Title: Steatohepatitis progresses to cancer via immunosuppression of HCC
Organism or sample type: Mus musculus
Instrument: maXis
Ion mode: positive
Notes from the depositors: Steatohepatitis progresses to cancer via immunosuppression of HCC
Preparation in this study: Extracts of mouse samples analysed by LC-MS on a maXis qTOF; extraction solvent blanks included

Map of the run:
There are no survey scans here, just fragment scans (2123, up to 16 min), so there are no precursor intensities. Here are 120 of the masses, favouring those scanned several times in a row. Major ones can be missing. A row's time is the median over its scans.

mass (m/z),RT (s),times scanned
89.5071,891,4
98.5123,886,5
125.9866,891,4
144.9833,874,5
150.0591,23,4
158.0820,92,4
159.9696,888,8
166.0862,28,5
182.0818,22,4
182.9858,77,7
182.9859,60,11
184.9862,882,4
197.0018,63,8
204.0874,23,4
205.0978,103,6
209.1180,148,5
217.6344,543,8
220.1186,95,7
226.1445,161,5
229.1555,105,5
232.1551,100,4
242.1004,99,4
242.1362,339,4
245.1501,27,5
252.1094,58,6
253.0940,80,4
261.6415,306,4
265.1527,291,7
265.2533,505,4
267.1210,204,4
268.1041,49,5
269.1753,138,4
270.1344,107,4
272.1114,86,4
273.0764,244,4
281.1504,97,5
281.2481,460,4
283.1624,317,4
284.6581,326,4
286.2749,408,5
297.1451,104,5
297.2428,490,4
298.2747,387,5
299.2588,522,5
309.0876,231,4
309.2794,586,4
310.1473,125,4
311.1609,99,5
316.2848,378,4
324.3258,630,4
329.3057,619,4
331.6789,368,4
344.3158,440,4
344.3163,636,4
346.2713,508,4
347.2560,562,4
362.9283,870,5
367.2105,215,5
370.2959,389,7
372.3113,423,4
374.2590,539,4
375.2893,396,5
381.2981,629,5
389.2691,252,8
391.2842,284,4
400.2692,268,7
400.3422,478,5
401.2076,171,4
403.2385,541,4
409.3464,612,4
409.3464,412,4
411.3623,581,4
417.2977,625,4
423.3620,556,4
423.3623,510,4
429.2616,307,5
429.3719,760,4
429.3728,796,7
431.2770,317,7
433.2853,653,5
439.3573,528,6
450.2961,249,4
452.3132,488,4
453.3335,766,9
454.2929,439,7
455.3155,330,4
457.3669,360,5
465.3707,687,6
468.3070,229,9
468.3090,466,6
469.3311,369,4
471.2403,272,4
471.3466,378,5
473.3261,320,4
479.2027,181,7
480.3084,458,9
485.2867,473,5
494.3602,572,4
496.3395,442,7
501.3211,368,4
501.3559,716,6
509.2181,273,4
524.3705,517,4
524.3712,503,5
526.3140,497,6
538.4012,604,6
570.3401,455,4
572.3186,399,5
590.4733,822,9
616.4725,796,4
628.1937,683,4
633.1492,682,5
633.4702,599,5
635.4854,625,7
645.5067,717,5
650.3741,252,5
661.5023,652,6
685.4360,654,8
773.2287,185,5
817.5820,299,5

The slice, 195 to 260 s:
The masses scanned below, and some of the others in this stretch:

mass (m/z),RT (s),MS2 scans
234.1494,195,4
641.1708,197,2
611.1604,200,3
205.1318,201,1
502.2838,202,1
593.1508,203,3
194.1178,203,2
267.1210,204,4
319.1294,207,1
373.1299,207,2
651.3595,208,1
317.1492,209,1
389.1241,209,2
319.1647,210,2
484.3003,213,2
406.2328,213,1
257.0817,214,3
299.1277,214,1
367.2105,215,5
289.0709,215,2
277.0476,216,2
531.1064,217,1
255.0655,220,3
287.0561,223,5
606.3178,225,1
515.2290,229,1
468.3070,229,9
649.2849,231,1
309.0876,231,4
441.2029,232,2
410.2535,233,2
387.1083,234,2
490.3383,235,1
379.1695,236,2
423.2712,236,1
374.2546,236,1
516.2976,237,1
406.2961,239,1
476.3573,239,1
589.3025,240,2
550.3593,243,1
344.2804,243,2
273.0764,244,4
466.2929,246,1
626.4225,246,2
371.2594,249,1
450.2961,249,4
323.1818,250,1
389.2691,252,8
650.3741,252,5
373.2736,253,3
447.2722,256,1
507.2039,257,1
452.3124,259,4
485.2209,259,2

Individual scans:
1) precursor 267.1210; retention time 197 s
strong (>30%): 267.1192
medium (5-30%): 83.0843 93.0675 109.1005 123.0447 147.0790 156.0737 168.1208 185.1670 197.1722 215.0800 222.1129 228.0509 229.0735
No confident formula. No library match.

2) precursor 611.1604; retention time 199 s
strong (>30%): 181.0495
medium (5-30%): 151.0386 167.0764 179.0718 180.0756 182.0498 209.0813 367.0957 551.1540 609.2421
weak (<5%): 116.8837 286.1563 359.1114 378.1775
Ion formula C27H31O16+; adduct and structure open. (p = 0.91). Likely class: Tannins.
Fragment ions: 151.0386: C8H7O3+ | 179.0718: C10H11O3+ | 181.0495: C9H9O4+ | 209.0813: C11H13O4+ | 359.1114: C19H19O7+ | 367.0957: C24H15O4+

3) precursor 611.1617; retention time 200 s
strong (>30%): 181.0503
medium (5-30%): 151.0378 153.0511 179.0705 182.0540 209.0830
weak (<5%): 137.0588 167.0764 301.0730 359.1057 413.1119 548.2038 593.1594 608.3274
Ion formula probably C27H31O16+. This scan alone may not settle the call. (p = 0.85).
Fragment ions: 179.0705: C10H11O3+ | 181.0503: C9H9O4+

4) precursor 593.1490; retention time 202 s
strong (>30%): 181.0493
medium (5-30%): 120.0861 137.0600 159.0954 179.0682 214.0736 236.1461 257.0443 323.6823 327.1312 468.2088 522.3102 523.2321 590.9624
Ion formula probably C27H29O15+. This scan alone may not settle the call. (p = 0.82).
Fragment ions: 137.0600: C8H9O2+ | 181.0493: C9H9O4+ | 257.0443: C14H9O5+

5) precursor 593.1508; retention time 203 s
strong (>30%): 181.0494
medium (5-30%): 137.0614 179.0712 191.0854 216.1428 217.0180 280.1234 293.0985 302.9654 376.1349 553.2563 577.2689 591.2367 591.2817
Ion formula probably C27H29O15+. (p = 0.78).
Fragment ions: 179.0712: C10H11O3+ | 181.0494: C9H9O4+ | 191.0854: C15H11+ | 293.0985: C22H13O+

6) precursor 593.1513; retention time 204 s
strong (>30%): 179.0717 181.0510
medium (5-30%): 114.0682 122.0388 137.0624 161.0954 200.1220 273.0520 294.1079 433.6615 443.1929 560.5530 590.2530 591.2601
Ion formula probably C27H29O15+. (p = 0.74).
Fragment ions: 161.0954: C11H13O+ | 179.0717: C10H11O3+ | 181.0510: C9H9O4+

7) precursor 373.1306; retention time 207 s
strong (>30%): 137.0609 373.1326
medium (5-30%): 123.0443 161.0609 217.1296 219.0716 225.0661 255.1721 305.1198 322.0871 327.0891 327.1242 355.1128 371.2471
Precursor loses CH2O2 to 327.1242, C2H6O to 327.0891. Fragments with one fitting formula: 137.0609 C8H9O2+. No confident formula. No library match.

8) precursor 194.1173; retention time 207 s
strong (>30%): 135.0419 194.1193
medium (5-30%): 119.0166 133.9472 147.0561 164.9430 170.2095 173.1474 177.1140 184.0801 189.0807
Ion C11H16NO2+, likely [M+H]+ of C11H15NO2; structure open. Some main peaks are unassigned, so the spectrum may be mixed.

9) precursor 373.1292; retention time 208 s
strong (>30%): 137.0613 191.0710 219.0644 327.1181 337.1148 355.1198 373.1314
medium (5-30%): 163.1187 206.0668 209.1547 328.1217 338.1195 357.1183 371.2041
Ion formula probably C20H21O7+. Some main peaks are unassigned, so the spectrum may be mixed.

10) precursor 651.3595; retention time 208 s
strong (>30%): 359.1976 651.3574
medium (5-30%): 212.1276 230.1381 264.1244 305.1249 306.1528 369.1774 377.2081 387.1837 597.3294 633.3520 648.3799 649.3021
Precursor loses H2O to 633.3520, 3 H2O to 597.3294. No confident formula. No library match.

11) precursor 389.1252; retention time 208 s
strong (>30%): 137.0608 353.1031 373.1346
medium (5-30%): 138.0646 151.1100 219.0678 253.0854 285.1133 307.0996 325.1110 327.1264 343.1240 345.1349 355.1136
Ion formula C20H21O8+; adduct and structure open. This scan alone may not settle the call.

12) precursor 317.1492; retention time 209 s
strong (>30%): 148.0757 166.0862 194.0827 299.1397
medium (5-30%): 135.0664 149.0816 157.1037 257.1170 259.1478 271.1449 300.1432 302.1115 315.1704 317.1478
Ion C17H21N2O4+, likely [M+H]+ of C17H20N2O4; structure open. (p = 0.85).
Fragment ions: 135.0664: C5H11O4+ (C12H10N2 lost) | 148.0757: C9H10NO+ (C8H11NO3 lost) | 166.0862: C9H12NO2+ (C8H9NO2 lost) | 194.0827: C10H12NO3+ (C7H9NO lost) | 257.1170: C16H17O3+ (CH4N2O lost) | 271.1449: C16H19N2O2+ (CH2O2 lost) | 299.1397: C17H19N2O3+ (H2O lost) | 317.1478: C17H21N2O4+ (precursor)

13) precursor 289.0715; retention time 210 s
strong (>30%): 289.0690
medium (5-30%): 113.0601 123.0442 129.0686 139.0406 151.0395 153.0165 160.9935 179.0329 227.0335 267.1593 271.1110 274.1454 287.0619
Ion C15H13O6+, likely [M+H]+ of C15H12O6; structure open.

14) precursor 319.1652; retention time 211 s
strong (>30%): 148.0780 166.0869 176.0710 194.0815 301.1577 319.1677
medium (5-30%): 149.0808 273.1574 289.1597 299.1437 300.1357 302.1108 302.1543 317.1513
Ion C17H23N2O4+, likely [M+H]+ of C17H22N2O4; structure open.

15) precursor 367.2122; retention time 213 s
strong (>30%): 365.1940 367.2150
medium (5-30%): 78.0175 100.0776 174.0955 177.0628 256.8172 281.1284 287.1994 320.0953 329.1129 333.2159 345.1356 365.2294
Ion formula probably C20H31O6+. This scan alone may not settle the call. Some main peaks are unassigned, so the spectrum may be mixed.

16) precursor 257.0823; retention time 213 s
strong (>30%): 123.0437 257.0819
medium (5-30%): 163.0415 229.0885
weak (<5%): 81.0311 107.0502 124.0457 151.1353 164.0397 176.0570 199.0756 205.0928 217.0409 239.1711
Ion C15H13O4+, likely [M+H]+ of C15H12O4; structure open.

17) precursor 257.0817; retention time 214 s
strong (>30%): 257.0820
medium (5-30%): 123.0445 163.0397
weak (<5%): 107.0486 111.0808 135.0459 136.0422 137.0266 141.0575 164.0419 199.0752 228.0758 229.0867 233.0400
Ion C15H13O4+, likely [M+H]+ of C15H12O4; structure open. This scan alone may not settle the call. (p = 0.77).
Fragment ions: 107.0486: C7H7O+ (C8H6O3 lost) | 123.0445: C7H7O2+ (C8H6O2 lost) | 163.0397: C9H7O3+ (C6H6O lost) | 199.0752: C13H11O2+ (C2H2O2 lost) | 229.0867: C14H13O3+ (CO lost) | 257.0820: C15H13O4+ (precursor)
Candidates for C15H12O4 [M+H]+, with the chance of each: Dihydrodaidzein, O=C1c2ccc(O)cc2OCC1c1ccc(O)cc1 (0.28) | 6-hydroxy-3-(4-hydroxyphenyl)-2,3-dihydrochromen-4-one, O=C1c2cc(O)ccc2OCC1c1ccc(O)cc1 (0.03) | other (0.69)

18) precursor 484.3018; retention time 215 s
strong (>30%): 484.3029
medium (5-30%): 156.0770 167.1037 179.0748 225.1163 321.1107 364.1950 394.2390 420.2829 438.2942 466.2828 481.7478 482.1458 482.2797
Precursor loses CH2O2 to 438.2942. No confident formula. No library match.

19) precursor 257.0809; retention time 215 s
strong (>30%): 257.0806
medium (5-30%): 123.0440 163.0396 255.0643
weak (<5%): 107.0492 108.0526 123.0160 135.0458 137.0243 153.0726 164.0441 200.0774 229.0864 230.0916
Likely Dihydrodaidzein, O=C1c2ccc(O)cc2OCC1c1ccc(O)cc1 (C15H12O4, [M+H]+). (p = 0.82). Likely class: Isoflavonoids.
Fragment ions: 107.0492: C7H7O+ (C8H6O3 lost) | 123.0440: C7H7O2+ (C8H6O2 lost) | 137.0243: C7H5O3+ (C8H8O lost) | 163.0396: C9H7O3+ (C6H6O lost) | 229.0864: C14H13O3+ (CO lost) | 257.0806: C15H13O4+ (precursor)
Candidates for C15H12O4 [M+H]+, with the chance of each: Dihydrodaidzein, O=C1c2ccc(O)cc2OCC1c1ccc(O)cc1 (0.82) | 4,6-dihydroxy-2-(4-hydroxyphenyl)-2,3-dihydroinden-1-one, O=C1c2cc(O)cc(O)c2CC1c1ccc(O)cc1 (0.03) | other (0.15)

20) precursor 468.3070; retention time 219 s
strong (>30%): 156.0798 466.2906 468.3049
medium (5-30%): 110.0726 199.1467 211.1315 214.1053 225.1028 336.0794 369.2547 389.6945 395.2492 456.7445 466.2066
Ion formula probably C24H42N3O6+. This scan alone may not settle the call.

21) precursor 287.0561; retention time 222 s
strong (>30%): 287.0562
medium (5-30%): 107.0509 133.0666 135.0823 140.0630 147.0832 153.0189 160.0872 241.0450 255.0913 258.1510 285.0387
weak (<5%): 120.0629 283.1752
Ion formula probably C15H11O6+.

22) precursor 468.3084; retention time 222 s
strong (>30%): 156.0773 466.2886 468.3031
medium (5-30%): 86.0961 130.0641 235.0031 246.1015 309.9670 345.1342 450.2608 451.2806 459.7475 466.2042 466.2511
Precursor loses NH3 to 451.2806. Fragments with one fitting formula: 86.0961 C5H12N+. Formula candidates: C24H42N3O6+, score 0.25. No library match.

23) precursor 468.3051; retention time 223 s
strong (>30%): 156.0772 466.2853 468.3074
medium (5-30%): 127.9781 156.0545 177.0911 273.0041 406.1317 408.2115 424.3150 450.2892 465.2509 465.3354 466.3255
Ion formula probably C24H42N3O6+. This scan alone may not settle the call.

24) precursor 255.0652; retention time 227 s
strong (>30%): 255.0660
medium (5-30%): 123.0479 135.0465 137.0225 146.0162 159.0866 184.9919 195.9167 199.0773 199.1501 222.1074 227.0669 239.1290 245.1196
Ion C15H11O4+, likely [M+H]+ of C15H10O4; structure open.

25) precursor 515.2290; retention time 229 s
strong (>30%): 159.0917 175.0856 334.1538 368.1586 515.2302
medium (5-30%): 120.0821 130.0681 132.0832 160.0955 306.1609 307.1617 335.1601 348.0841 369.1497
Ion formula probably C29H31N4O5+. (p = 0.60).
Fragment ions: 120.0821: C8H10N+ | 159.0917: C10H11N2+ | 175.0856: C10H11N2O+ | 306.1609: C19H20N3O+ | 334.1538: C20H20N3O2+ (C9H11NO3 lost) | 348.0841: C18H12N4O4+• | 368.1586: C20H22N3O4+ (C9H9NO lost) | 369.1497: C25H21O3+ (C4H10N4O2 lost) | 515.2302: C29H31N4O5+ (precursor)
Candidates for C29H30N4O5 [M+H]+, with the chance of each: NC(Cc1ccccc1)C(=O)NC(Cc1c[nH]c2ccccc12)C(=O)NC(Cc1ccc(O)cc1)C(=O)O (0.37) | NC(Cc1c[nH]c2ccccc12)C(=O)NC(Cc1ccccc1)C(=O)NC(Cc1ccc(O)cc1)C(=O)O (0.10) | other (0.53)

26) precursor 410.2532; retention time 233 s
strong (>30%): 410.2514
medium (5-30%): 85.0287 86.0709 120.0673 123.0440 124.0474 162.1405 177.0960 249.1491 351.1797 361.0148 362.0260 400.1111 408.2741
Ion formula probably C22H36NO6+.

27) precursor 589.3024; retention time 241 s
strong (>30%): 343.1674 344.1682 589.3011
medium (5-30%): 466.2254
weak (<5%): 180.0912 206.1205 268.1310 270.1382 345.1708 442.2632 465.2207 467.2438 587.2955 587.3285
[M+H]+ of C33H40N4O6; best candidate, uncertain: C=CC1=C(C)C(CC2=NC(=Cc3[nH]c(CC4NC(=O)C(C)=C4CC)c(C)c3CCC(=O)O)C(CCC(=O)O)=C2C)NC1=O. This scan alone may not settle the call. (p = 0.54).
Candidates for C33H40N4O6 [M+H]+, with the chance of each: C=CC1=C(C)C(CC2=NC(=Cc3[nH]c(CC4NC(=O)C(C)=C4CC)c(C)c3CCC(=O)O)C(CCC(=O)O)=C2C)NC1=O (0.54) | other (0.46)

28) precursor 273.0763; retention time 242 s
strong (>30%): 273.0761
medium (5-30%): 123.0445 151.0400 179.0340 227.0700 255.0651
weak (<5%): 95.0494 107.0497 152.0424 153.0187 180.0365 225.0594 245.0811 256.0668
Ion formula C15H13O5+; adduct and structure open. (p = 1.00). Likely class: Isoflavonoids.
Fragment ions: 95.0494: C6H7O+ (C9H6O4 lost) | 107.0497: C7H7O+ (C8H6O4 lost) | 123.0445: C7H7O2+ (C8H6O3 lost) | 151.0400: C8H7O3+ (C7H6O2 lost) | 153.0187: C7H5O4+ (C8H8O lost) | 179.0340: C9H7O4+ (C6H6O lost) | 227.0700: C14H11O3+ (CH2O2 lost) | 245.0811: C14H13O4+ (CO lost) | 255.0651: C15H11O4+ (H2O lost) | 273.0761: C15H13O5+ (precursor)

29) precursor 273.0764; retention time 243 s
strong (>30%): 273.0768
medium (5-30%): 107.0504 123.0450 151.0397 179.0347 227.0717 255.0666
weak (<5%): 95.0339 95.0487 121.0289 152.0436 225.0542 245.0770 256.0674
Ion formula C15H13O5+; adduct and structure open. (p = 1.00). Likely class: Isoflavonoids.
Fragment ions: 95.0487: C6H7O+ (C9H6O4 lost) | 107.0504: C7H7O+ (C8H6O4 lost) | 121.0289: C7H5O2+ (C8H8O3 lost) | 123.0450: C7H7O2+ (C8H6O3 lost) | 151.0397: C8H7O3+ (C7H6O2 lost) | 179.0347: C9H7O4+ (C6H6O lost) | 225.0542: C14H9O3+ (CH4O2 lost) | 227.0717: C14H11O3+ (CH2O2 lost) | 255.0666: C15H11O4+ (H2O lost) | 273.0768: C15H13O5+ (precursor)

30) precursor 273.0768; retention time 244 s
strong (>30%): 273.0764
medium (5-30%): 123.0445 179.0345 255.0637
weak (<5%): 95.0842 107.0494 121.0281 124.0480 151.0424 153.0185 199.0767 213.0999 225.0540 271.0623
Ion C15H13O5+, likely [M+H]+ of C15H12O5; structure open. (p = 0.94). Likely class: Isoflavonoids.
Fragment ions: 107.0494: C7H7O+ (C8H6O4 lost) | 121.0281: C7H5O2+ (C8H8O3 lost) | 123.0445: C7H7O2+ (C8H6O3 lost) | 153.0185: C7H5O4+ (C8H8O lost) | 179.0345: C9H7O4+ (C6H6O lost) | 199.0767: C13H11O2+ (C2H2O3 lost) | 225.0540: C14H9O3+ (CH4O2 lost) | 273.0764: C15H13O5+ (precursor)
Candidates for C15H12O5 [M+H]+, with the chance of each: BIDD:ER0071, O=C1c2c(O)cc(O)cc2OCC1c1ccc(O)cc1 (0.52) | 6-Hydroxydihydrodaidzein, O=C1c2cc(O)c(O)cc2OCC1c1ccc(O)cc1 (0.18) | 8-Hydroxydihydrodaidzein, O=C1c2ccc(O)c(O)c2OCC1c1ccc(O)cc1 (0.05) | 7,8-dihydroxy-3-(4-hydroxyphenyl)-3,4-dihydrochromen-2-one, O=C1Oc2c(ccc(O)c2O)CC1c1ccc(O)cc1 (0.04) | other (0.21)

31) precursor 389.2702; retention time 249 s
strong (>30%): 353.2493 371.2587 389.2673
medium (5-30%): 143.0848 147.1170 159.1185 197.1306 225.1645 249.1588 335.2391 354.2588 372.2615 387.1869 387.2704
Ion formula C24H37O4+; adduct and structure open. (p = 0.96). Likely class: Steroids and steroid derivatives.
Fragment ions: 143.0848: C11H11+ | 147.1170: C11H15+ | 225.1645: C17H21+ (C7H16O4 lost) | 335.2391: C24H31O+ (3 H2O lost) | 353.2493: C24H33O2+ (2 H2O lost) | 371.2587: C24H35O3+ (H2O lost) | 389.2673: C24H37O4+ (precursor)

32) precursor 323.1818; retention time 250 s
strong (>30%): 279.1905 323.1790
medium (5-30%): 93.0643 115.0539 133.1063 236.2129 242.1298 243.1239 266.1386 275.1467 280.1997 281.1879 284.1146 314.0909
Precursor loses CO2 to 279.1905. Fragments with one fitting formula: 115.0539 C9H7+. No confident formula. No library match.

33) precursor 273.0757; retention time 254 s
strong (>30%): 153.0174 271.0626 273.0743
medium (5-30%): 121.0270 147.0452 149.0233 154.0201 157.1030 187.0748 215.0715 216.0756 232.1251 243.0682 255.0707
Ion formula C15H13O5+; adduct and structure open. This scan alone may not settle the call.

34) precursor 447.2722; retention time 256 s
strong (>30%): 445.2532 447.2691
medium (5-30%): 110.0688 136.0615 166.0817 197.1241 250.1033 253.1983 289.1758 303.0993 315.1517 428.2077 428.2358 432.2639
Ion formula probably C24H40NaO6+. This scan alone may not settle the call.

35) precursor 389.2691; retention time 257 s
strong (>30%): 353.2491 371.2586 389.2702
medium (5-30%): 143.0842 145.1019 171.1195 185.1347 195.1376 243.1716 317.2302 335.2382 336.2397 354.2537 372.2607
Ion formula C24H37O4+; adduct and structure open. (p = 1.00). Likely class: Steroids and steroid derivatives.
Fragment ions: 145.1019: C11H13+ | 195.1376: C12H19O2+ (C12H18O2 lost) | 335.2382: C24H31O+ (3 H2O lost) | 353.2491: C24H33O2+ (2 H2O lost) | 371.2586: C24H35O3+ (H2O lost) | 389.2702: C24H37O4+ (precursor)
Candidates, with the chance of each: 3beta-Hydroxy-11-oxo-5beta-chol-8-en-24-oic Acid, CC(CCC(=O)O)C1CCC2C3=C(C(=O)CC21C)C1(C)CCC(O)CC1CC3 as [M+H]+ (0.04) | 3,12-Diketocholanic acid, CC(CCC(=O)O)C1CCC2C3CCC4CC(=O)CCC4(C)C3CC(=O)C12C as [M+H]+ (0.04) | 3beta,7alpha,12alpha-Trihydroxychol-5-en-24-oic Acid, CC(CCC(=O)O)C1CCC2C3C(O)C=C4CC(O)CCC4(C)C3CC(O)C12C as [M+H-H2O]+ (0.03) | other (0.89)

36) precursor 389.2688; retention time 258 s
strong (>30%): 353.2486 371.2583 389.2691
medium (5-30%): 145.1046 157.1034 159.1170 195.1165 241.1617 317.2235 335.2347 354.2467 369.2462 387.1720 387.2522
Ion formula C24H37O4+; adduct and structure open. (p = 1.00). Likely class: Steroids and steroid derivatives.
Fragment ions: 159.1170: C12H15+ | 195.1165: C15H15+ | 353.2486: C24H33O2+ (2 H2O lost) | 371.2583: C24H35O3+ (H2O lost) | 389.2691: C24H37O4+ (precursor)
Candidates, with the chance of each: 3,12-Diketocholanic acid, CC(CCC(=O)O)C1CCC2C3CCC4CC(=O)CCC4(C)C3CC(=O)C12C as [M+H]+ (0.10) | 3beta,7alpha,12alpha-Trihydroxychol-5-en-24-oic Acid, CC(CCC(=O)O)C1CCC2C3C(O)C=C4CC(O)CCC4(C)C3CC(O)C12C as [M+H-H2O]+ (0.04) | other (0.86)

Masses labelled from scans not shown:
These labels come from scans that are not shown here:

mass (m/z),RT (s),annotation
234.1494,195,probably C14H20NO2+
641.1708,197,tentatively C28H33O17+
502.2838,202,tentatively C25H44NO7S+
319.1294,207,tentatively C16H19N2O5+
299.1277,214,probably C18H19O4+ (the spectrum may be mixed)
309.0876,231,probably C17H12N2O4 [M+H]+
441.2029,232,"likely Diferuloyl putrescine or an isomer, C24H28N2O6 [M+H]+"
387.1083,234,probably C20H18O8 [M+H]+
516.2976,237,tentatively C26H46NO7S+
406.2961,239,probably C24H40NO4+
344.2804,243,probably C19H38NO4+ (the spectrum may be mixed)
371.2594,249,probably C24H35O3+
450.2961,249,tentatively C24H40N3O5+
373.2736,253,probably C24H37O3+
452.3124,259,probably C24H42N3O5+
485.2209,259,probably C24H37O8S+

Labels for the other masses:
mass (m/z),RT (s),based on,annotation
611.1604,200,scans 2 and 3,C27H31O16+
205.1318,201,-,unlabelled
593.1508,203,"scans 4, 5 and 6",tentatively C27H29O15+
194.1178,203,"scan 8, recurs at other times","probably C11H15NO2 [M+H]+ (the spectrum may be mixed) (perhaps background, or a peak's tail)"
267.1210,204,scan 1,unlabelled
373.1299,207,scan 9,tentatively C20H21O7+ (the spectrum may be mixed)
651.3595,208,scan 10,unlabelled
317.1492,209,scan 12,probably C17H20N2O4 [M+H]+
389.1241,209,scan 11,probably C20H21O8+
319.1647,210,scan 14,probably C17H22N2O4 [M+H]+
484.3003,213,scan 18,unlabelled
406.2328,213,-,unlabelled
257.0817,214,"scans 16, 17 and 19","likely Dihydrodaidzein, C15H12O4 [M+H]+"
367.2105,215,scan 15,tentatively C20H31O6+ (the spectrum may be mixed)
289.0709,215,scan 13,probably C15H12O6 [M+H]+
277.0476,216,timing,probably [M+Na]+ of the molecule that gives 255.0655 (C15H10O4)
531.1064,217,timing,probably [2M+Na]+ of the molecule that gives 255.0655 (C15H10O4)
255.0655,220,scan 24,probably C15H10O4 [M+H]+
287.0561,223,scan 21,tentatively C15H11O6+
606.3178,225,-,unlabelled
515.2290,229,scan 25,tentatively C29H31N4O5+
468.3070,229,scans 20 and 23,tentatively C24H42N3O6+
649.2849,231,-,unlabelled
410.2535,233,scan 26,tentatively C22H36NO6+
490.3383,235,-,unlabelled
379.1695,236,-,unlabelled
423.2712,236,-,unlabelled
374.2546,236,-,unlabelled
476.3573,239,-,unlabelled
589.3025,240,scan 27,"tentatively C=CC1=C(C)C(CC2=NC(=Cc3[nH]c(CC4NC(=O)C(C)=C4CC)c(C)c3CCC(=O)O)C(CCC(=O)O)=C2C)NC1=O, C33H40N4O6 [M+H]+"
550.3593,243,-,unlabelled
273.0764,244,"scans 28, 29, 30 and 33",probably C15H12O5 [M+H]+
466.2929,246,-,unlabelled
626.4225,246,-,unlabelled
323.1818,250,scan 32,unlabelled
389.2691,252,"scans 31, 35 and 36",C24H37O4+
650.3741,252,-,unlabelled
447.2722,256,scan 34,tentatively C24H40NaO6+
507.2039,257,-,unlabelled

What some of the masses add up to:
- At 220 s, 3 masses probably come from one molecule, C15H10O4: 255.0655 [M+H]+, 277.0476 [M+Na]+ and 531.1064 [2M+Na]+.